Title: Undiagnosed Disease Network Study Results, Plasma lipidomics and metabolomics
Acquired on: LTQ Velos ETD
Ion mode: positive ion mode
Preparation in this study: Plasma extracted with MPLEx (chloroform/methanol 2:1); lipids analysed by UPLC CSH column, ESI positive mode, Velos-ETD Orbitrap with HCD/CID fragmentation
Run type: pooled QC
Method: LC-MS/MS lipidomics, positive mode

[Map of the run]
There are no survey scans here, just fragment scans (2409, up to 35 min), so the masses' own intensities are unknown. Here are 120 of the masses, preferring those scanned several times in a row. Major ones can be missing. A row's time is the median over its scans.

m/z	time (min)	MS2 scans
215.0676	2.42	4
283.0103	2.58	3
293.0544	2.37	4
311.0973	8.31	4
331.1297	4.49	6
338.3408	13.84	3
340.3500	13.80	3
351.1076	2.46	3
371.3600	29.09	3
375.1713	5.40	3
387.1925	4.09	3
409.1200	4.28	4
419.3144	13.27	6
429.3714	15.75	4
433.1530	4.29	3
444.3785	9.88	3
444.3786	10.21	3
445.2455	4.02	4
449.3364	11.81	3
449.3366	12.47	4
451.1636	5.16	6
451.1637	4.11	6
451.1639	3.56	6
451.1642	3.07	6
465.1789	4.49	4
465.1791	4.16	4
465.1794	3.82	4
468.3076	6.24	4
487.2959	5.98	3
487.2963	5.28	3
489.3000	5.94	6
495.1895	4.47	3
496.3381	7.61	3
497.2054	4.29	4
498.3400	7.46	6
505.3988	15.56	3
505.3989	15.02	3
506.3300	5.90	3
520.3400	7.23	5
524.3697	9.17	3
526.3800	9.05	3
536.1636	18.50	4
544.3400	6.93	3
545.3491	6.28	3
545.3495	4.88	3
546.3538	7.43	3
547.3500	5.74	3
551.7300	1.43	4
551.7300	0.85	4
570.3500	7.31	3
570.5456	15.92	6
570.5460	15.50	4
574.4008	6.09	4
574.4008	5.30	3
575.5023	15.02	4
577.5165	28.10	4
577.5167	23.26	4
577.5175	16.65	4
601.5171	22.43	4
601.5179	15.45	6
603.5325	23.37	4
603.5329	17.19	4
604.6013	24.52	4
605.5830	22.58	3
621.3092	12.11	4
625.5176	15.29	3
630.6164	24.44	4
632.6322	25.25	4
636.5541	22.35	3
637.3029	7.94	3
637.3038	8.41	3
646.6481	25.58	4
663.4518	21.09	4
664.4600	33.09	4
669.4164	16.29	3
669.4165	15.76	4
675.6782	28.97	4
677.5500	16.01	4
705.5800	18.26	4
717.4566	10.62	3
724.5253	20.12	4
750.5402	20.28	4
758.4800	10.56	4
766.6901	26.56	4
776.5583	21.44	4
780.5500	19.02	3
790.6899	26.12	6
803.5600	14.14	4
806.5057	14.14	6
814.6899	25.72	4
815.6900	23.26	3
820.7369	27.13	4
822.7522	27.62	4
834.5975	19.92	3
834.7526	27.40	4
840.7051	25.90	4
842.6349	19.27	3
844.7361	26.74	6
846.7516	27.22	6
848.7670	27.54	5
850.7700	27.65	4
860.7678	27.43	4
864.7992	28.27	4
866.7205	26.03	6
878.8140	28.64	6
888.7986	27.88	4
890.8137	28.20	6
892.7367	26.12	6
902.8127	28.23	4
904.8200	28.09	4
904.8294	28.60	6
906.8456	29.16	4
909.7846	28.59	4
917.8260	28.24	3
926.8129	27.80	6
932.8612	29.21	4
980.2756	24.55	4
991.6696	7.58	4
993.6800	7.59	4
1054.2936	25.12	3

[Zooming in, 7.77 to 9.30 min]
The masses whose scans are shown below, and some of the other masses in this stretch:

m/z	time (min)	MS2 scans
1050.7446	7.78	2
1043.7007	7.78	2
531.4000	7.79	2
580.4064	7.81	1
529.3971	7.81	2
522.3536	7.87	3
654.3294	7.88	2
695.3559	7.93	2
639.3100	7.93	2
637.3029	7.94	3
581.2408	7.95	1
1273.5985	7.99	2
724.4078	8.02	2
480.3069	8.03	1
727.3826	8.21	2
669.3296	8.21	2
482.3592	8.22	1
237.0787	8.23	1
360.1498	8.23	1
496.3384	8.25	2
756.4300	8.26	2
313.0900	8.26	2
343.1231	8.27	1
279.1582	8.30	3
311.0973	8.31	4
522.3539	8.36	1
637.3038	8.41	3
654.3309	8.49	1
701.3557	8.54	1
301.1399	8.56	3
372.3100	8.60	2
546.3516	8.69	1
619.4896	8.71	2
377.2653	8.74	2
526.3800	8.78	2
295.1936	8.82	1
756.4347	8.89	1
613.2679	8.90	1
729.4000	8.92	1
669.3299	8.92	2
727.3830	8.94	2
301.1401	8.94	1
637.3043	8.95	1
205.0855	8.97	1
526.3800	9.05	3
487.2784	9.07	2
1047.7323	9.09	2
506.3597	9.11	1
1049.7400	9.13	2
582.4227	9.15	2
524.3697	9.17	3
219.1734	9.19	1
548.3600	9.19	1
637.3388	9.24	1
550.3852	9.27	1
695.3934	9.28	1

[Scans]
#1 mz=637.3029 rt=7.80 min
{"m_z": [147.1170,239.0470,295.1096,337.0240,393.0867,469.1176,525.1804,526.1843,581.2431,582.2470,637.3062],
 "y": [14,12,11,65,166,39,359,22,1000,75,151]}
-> Best ion formula, uncertain: C33H51O8P2+. This ion alone may not settle the call.
Peak assignments:
  637.3062 = C33H51O8P2+ (precursor)
  581.2431 = C29H43O8P2+ (C4H8 lost)
  525.1804 = C25H35O8P2+
  393.0867 = C15H23O8P2+
  337.0240 = C11H15O8P2+

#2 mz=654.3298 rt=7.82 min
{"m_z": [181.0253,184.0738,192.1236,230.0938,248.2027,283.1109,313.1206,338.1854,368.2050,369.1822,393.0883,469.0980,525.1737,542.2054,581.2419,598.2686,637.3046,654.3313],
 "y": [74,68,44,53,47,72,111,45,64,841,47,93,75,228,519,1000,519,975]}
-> Best ion formula, uncertain: C33H54NO8P2+. A better scan would help confirm this.
Peak assignments:
  654.3313 = C33H54NO8P2+ (precursor)
  637.3046 = C33H51O8P2+ (NH3 lost)
  598.2686 = C29H46NO8P2+ (C4H8 lost)
  581.2419 = C29H43O8P2+ (C4H11N lost)
  542.2054 = C25H38NO8P2+
  369.1822 = C19H30O5P+
  283.1109 = C21H15O+
  230.0938 = C10H17NO3P+
  192.1236 = C8H18NO4+
  184.0738 = C5H15NO4P+
  181.0253 = C5H10O5P+

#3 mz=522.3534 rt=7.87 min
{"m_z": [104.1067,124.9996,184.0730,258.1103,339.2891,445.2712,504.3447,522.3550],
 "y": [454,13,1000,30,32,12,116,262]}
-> Lipid: LPC 18:1 (C26H52NO7P, [M+H]+).
Peak assignments:
  522.3550 = C26H53NO7P+ (precursor)
  504.3447 = C26H51NO6P+ (H2O lost)
  184.0730 = C5H15NO4P+
  104.1067 = C5H14NO+

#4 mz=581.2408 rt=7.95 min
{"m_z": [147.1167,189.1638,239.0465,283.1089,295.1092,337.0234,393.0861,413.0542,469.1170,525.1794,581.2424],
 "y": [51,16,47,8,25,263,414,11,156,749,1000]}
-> Neutral losses: C4H8 to 525.1794. Small ions: 147.1167 C11H15+. Candidate ion formulas, none certain: C29H43O8P2+, score 0.21.

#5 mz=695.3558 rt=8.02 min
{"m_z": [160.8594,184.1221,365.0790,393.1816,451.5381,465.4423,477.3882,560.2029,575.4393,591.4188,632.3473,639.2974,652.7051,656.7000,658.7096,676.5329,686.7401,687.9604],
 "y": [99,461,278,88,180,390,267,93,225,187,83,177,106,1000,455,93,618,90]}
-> Best ion formula, uncertain: C35H57N2O8P2+. This ion alone may not settle the call. Much of the strong signal is not assigned to this ion.

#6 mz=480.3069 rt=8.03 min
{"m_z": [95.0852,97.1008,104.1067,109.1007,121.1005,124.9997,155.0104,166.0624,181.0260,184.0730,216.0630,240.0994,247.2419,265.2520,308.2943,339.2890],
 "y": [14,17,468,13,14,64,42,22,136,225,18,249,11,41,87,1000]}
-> The ion is C23H47NO7P+. Class: Glycerophospholipids.
Peak assignments:
  339.2890 = C21H39O3+
  308.2943 = C20H38NO+
  265.2520 = C18H33O+
  240.0994 = C8H19NO5P+
  184.0730 = C5H15NO4P+
  181.0260 = C5H10O5P+
  155.0104 = C3H8O5P+
  124.9997 = C2H6O4P+
  104.1067 = C5H14NO+

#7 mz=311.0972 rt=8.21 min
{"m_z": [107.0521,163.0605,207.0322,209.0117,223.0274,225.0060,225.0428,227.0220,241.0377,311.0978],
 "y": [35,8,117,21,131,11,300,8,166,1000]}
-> Reads as siloxane background ion.

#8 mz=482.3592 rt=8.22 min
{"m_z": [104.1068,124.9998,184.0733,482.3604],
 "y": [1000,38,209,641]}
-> Probably LPC O-16:0, C24H52NO6P, as [M+H]+.
Peak assignments:
  482.3604 = C24H53NO6P+ (precursor)
  184.0733 = C5H15NO4P+
  104.1068 = C5H14NO+

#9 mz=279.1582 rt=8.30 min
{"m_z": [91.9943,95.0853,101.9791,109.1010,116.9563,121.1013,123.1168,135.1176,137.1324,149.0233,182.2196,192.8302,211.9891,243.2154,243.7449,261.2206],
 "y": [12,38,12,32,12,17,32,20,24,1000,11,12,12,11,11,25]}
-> Neutral formula C16H22O4 ([M+H]+); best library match Dibutyl phthalate, SMILES CCCCOC(=O)c1ccccc1C(=O)OCCCC. A positional isomer or stereoisomer could give the same spectrum.
Peak assignments:
  149.0233 = C8H5O3+
  137.1324 = C10H17+
  135.1176 = C10H15+
  123.1168 = C9H15+
  121.1013 = C9H13+
  109.1010 = C8H13+
  95.0853 = C7H11+

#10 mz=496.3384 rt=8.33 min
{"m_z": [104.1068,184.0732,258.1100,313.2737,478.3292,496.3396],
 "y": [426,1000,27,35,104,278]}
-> [M+H]+ of LPC 16:0, C24H50NO7P (rule-based lipid annotation).
Peak assignments:
  496.3396 = C24H51NO7P+ (precursor)
  478.3292 = C24H49NO6P+ (H2O lost)
  184.0732 = C5H15NO4P+
  104.1068 = C5H14NO+

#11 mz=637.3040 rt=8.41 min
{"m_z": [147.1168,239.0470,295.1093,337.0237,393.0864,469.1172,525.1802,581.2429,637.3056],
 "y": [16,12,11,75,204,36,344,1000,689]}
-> Tentatively CC(C)(C)c1ccc(OP2(=O)OCC3(CO2)COP(=O)(Oc2ccc(C(C)(C)C)cc2C(C)(C)C)OC3)c(C(C)(C)C)c1 (C33H50O8P2, [M+H]+). A better scan would help confirm this.
Chance of each structure for C33H50O8P2 [M+H]+:
  CC(C)(C)c1ccc(OP2(=O)OCC3(CO2)COP(=O)(Oc2ccc(C(C)(C)C)cc2C(C)(C)C)OC3)c(C(C)(C)C)c1 58%
  other 42%
Peak assignments:
  637.3056 = C33H51O8P2+ (precursor)
  581.2429 = C29H43O8P2+ (C4H8 lost)
  525.1802 = C25H35O8P2+
  393.0864 = C15H23O8P2+
  337.0237 = C11H15O8P2+

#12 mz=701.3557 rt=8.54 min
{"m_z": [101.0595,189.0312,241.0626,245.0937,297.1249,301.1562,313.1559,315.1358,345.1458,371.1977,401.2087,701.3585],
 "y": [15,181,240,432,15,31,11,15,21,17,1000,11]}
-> Best ion formula, uncertain: C35H59O10P2+.
Peak assignments:
  701.3585 = C35H59O10P2+ (precursor)
  401.2087 = C20H34O6P+
  245.0937 = C11H18O4P+
  241.0626 = C11H14O4P+
  189.0312 = C7H10O4P+

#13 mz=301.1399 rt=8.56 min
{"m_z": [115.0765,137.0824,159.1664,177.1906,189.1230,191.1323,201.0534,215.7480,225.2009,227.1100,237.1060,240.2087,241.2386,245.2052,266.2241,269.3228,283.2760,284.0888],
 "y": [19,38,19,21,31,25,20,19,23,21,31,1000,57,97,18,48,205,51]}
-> The ion is C16H22NaO4+. This ion alone may not settle the call.

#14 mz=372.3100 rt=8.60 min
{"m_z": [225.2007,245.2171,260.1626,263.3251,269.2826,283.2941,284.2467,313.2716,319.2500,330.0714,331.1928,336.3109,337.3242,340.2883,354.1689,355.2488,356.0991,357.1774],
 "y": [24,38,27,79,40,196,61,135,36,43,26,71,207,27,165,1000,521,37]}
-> Best ion formula, uncertain: C21H42NO4+. Much of the strong signal is not assigned to this ion.

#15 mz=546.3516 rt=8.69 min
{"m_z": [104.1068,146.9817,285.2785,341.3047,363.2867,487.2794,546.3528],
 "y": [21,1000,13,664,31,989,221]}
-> Probably LPC 18:0, C26H54NO7P, as [M+Na]+.
Peak assignments:
  546.3528 = C26H54NNaO7P+ (precursor)
  487.2794 = C23H45NaO7P+ (C3H9N lost)
  341.3047 = C21H41O3+
  146.9817 = C2H5NaO4P+

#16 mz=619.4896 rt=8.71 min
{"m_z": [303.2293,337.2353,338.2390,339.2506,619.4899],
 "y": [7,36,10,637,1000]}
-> Best ion formula, uncertain: C36H68NaO6+.
Peak assignments:
  619.4899 = C36H68NaO6+ (precursor)
  339.2506 = C18H36NaO4+
  337.2353 = C18H34NaO4+

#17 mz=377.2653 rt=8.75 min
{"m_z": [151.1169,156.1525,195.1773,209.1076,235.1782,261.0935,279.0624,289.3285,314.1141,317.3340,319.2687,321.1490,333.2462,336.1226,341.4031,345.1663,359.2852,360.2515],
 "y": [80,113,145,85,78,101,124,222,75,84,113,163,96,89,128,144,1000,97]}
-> Best ion formula, uncertain: C21H38NaO4+. This ion alone may not settle the call. Much of the strong signal is not assigned to this ion.

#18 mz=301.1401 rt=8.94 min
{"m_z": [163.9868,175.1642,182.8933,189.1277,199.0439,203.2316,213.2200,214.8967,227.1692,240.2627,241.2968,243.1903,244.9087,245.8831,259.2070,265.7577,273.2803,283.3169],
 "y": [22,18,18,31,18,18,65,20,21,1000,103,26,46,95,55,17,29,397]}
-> Best ion formula, uncertain: C16H22NaO4+. A better scan would help confirm this.

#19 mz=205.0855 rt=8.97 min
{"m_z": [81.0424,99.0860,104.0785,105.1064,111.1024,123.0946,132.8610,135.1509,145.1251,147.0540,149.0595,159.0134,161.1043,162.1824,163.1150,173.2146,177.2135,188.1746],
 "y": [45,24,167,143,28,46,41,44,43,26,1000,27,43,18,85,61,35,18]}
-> Best ion formula, uncertain: C12H13O3+.
Peak assignments:
  149.0595 = C9H9O2+ (C3H4O lost)

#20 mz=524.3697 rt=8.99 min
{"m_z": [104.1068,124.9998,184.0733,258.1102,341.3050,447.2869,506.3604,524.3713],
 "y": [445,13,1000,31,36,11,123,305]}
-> Lipid: LPC 18:0 (C26H54NO7P, [M+H]+). The spectrum gives chain length, not branching or attachment site.
Peak assignments:
  524.3713 = C26H55NO7P+ (precursor)
  506.3604 = C26H53NO6P+ (H2O lost)
  184.0733 = C5H15NO4P+
  104.1068 = C5H14NO+

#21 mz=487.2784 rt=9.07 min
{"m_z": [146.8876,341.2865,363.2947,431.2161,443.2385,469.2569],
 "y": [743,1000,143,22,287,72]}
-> Best ion formula, uncertain: C23H45NaO7P+. A better scan would help confirm this.

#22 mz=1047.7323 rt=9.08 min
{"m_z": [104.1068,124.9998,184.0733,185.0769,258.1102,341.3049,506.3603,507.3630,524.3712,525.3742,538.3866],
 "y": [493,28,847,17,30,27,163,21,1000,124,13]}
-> Elutes with scan 20, and the two masses fit one molecule, C26H54NO7P, as [M+H]+ there and [2M+H]+ here. The ion is then C52H109N2O14P2+.
Peak assignments:
  184.0733 = C5H15NO4P+
  104.1068 = C5H14NO+

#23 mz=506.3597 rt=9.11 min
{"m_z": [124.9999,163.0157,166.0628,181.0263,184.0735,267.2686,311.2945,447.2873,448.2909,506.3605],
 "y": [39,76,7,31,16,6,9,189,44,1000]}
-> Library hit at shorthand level: LPC O-18:2 | C26H52NO6P | [M+H]+.
Peak assignments:
  506.3605 = C26H53NO6P+ (precursor)
  447.2873 = C23H44O6P+ (C3H9N lost)
  184.0735 = C5H15NO4P+
  181.0263 = C5H10O5P+
  163.0157 = C5H8O4P+
  124.9999 = C2H6O4P+

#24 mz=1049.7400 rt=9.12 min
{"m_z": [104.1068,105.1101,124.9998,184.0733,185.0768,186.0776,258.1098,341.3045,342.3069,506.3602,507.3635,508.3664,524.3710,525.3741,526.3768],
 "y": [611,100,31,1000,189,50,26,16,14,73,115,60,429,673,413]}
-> The ion is C52H109N2O14P2+. What was isolated is the M+2 isotope of that ion.

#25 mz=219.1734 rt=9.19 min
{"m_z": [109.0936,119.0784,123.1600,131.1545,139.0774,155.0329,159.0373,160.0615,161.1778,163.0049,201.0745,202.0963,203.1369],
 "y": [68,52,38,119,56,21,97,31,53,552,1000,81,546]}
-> Best ion formula, uncertain: C15H23O+. A better scan would help confirm this. Much of the strong signal is not assigned to this ion.

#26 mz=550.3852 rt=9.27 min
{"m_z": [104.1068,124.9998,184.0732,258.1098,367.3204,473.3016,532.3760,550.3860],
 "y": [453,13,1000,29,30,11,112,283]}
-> Lipid: LPC 20:1 (C28H56NO7P, [M+H]+).
Peak assignments:
  550.3860 = C28H57NO7P+ (precursor)
  532.3760 = C28H55NO6P+ (H2O lost)
  184.0732 = C5H15NO4P+
  104.1068 = C5H14NO+

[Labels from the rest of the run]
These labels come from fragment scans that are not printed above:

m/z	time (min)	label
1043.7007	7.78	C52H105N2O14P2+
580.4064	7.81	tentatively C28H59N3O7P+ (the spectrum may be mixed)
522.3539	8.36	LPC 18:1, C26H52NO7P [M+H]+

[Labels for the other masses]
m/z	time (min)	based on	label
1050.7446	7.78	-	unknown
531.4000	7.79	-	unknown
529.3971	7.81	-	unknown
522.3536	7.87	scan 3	LPC 18:1, C26H52NO7P [M+H]+
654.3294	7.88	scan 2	tentatively C33H54NO8P2+
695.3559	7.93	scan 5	tentatively C35H57N2O8P2+ (the spectrum may be mixed)
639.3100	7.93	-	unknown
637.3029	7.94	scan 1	tentatively C33H51O8P2+
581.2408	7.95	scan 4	unknown
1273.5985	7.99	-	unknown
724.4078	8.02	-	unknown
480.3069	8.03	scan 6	C23H47NO7P+
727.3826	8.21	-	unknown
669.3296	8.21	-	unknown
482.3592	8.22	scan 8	likely LPC O-16:0, C24H52NO6P [M+H]+
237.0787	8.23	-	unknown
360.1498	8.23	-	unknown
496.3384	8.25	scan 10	LPC 16:0, C24H50NO7P [M+H]+
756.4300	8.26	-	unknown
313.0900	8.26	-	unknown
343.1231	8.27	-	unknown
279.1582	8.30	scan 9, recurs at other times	putatively Dibutyl phthalate or an isomer, C16H22O4 [M+H]+, usually a lab contaminant (perhaps background, or a peak's tail)
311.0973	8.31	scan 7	probably a siloxane background ion
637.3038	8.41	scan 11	tentatively CC(C)(C)c1ccc(OP2(=O)OCC3(CO2)COP(=O)(Oc2ccc(C(C)(C)C)cc2C(C)(C)C)OC3)c(C(C)(C)C)c1, C33H50O8P2 [M+H]+, usually a lab contaminant
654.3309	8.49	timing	probably [M+NH4]+ of the molecule that gives 637.3038 (C33H50O8P2), usually a lab contaminant
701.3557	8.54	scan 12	tentatively C35H59O10P2+
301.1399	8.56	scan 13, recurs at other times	probably C16H22NaO4+ (perhaps background, or a peak's tail)
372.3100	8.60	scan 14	tentatively C21H42NO4+ (the spectrum may be mixed)
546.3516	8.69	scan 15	likely LPC 18:0, C26H54NO7P [M+Na]+
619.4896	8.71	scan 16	tentatively C36H68NaO6+
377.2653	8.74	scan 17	tentatively C21H38NaO4+ (the spectrum may be mixed)
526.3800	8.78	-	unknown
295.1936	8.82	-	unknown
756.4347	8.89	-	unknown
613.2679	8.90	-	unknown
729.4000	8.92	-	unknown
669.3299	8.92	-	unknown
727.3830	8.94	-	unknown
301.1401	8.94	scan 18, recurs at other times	tentatively C16H22NaO4+ (perhaps background, or a peak's tail)
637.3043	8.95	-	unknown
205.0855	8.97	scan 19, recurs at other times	tentatively C12H13O3+ (perhaps background, or a peak's tail)
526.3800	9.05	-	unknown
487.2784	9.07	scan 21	tentatively C23H45NaO7P+
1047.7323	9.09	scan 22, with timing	probably [2M+H]+ of the molecule that gives 524.3697 (LPC 18:0)
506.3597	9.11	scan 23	putatively LPC O-18:2, C26H52NO6P [M+H]+
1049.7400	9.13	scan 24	perhaps an isotope peak of C52H109N2O14P2+
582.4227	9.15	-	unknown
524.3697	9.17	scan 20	LPC 18:0, C26H54NO7P [M+H]+
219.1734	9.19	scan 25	tentatively C15H23O+ (the spectrum may be mixed)
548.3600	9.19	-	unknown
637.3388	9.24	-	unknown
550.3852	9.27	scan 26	LPC 20:1, C28H56NO7P [M+H]+
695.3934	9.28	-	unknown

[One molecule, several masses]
- At 8.41 min, 2 masses probably come from one molecule, tentatively CC(C)(C)c1ccc(OP2(=O)OCC3(CO2)COP(=O)(Oc2ccc(C(C)(C)C)cc2C(C)(C)C)OC3)c(C(C)(C)C)c1 (C33H50O8P2), usually a lab contaminant: 637.3038 [M+H]+ and 654.3309 [M+NH4]+.
- At 9.17 min, 2 masses probably come from one molecule, LPC 18:0 (C26H54NO7P): 524.3697 [M+H]+ and 1047.7323 [2M+H]+.